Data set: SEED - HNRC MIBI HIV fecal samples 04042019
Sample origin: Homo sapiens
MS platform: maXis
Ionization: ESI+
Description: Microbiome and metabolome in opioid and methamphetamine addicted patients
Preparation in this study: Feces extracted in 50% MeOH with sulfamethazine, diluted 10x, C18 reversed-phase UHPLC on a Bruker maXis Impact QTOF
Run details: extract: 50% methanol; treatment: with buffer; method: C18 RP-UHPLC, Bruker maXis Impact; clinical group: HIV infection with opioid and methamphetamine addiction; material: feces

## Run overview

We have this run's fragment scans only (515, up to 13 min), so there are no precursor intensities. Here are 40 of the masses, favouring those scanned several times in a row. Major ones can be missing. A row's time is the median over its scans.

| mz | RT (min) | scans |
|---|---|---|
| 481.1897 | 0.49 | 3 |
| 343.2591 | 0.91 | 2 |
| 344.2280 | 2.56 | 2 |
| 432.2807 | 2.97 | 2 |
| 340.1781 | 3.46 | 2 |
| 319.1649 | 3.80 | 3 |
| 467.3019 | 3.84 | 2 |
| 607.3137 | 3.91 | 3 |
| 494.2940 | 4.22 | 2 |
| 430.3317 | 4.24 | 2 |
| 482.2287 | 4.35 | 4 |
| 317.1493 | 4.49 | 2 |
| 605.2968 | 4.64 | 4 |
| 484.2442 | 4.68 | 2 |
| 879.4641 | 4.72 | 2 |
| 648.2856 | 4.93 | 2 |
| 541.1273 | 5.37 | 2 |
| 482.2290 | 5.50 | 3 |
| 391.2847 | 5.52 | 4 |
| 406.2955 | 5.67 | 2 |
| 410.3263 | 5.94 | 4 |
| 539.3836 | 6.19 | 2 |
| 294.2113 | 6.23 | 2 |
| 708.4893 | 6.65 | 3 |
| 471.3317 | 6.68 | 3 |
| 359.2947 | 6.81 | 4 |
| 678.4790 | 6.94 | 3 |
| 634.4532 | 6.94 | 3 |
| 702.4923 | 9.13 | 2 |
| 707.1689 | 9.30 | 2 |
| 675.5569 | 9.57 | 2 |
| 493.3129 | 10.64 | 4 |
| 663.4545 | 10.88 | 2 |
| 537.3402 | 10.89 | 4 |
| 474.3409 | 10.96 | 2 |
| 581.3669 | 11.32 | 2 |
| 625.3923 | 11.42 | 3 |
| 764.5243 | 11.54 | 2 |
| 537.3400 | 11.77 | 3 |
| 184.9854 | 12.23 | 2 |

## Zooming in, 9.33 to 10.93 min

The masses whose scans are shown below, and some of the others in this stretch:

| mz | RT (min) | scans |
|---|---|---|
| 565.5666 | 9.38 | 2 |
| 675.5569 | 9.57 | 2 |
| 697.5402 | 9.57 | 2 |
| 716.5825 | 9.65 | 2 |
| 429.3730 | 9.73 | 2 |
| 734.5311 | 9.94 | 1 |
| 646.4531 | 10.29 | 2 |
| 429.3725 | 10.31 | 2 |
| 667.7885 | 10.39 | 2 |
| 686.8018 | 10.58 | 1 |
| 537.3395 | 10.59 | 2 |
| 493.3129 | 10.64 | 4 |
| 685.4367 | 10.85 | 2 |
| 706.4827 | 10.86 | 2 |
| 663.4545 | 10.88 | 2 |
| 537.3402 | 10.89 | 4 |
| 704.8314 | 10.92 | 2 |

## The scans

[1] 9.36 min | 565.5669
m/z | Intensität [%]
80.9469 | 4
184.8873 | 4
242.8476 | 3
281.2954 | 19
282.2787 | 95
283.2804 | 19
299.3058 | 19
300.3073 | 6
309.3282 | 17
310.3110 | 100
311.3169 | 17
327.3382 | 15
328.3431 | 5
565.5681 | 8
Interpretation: Best ion formula, uncertain: C36H73N2O2+. This spectrum alone may not be enough to confirm it.

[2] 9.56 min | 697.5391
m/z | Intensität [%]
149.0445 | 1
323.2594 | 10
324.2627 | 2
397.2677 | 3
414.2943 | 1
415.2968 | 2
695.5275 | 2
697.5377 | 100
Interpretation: Best ion formula, uncertain: C42H74NaO6+. Another ion of the same compound would help confirm this.

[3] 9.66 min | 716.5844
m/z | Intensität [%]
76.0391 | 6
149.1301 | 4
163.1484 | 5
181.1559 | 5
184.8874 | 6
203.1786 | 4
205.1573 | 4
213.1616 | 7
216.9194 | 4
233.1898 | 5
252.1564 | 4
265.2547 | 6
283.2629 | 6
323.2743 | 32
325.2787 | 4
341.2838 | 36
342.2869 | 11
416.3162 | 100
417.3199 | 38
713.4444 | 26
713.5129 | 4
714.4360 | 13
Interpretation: The ion is C44H78NO6+.

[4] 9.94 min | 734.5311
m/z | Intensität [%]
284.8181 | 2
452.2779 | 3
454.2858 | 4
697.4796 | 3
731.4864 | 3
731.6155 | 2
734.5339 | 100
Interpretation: Best ion formula, uncertain: C44H73NNaO6+. This scan alone may not settle the call.

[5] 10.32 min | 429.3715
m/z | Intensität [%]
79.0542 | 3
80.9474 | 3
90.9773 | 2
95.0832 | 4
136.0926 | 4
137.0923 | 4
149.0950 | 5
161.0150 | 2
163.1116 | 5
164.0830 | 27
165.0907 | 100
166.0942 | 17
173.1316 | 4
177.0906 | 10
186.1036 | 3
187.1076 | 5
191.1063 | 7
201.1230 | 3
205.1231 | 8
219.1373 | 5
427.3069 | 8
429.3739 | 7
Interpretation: Ion C29H49O2+, likely [M+H]+ of C29H48O2; structure open.
Fragment ions: 149.0950: C10H13O+ | 163.1116: C11H15O+ | 164.0830: C10H12O2+• | 165.0907: C10H13O2+ | 177.0906: C11H13O2+ | 191.1063: C12H15O2+ | 219.1373: C14H19O2+ | 429.3739: C29H49O2+ (precursor)

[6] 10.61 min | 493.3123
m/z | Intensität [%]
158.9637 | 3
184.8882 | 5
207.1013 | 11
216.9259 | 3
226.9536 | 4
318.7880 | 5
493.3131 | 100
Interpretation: Best ion formula, uncertain: C26H46NaO7+. Another ion of the same compound would help confirm this.

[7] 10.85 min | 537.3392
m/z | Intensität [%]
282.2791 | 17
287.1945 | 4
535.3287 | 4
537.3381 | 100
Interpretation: Best ion formula, uncertain: C28H50NaO8+. Another ion of the same compound would help confirm this.

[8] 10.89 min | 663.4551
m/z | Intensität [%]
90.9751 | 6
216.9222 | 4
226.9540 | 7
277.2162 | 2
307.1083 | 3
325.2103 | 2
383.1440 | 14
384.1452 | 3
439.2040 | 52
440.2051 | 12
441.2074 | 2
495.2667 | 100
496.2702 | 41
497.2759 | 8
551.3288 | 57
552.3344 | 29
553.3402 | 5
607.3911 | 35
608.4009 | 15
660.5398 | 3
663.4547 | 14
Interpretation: The ion is C42H64O4P+.

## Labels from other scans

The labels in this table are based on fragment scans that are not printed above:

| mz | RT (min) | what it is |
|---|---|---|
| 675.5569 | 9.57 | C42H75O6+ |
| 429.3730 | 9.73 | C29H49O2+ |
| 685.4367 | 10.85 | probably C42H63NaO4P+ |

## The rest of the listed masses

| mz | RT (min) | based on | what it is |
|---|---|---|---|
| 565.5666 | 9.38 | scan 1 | tentatively C36H73N2O2+ |
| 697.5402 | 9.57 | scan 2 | tentatively C42H74NaO6+ |
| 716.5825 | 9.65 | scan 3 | probably C44H78NO6+ |
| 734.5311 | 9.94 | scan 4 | tentatively C44H73NNaO6+ |
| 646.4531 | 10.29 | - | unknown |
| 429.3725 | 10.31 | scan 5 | probably C29H48O2 [M+H]+ |
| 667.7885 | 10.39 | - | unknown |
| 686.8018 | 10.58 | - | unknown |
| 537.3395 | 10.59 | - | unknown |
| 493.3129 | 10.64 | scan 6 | tentatively C26H46NaO7+ |
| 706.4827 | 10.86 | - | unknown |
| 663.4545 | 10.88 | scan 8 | probably C42H64O4P+ |
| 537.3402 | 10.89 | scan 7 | tentatively C28H50NaO8+ |
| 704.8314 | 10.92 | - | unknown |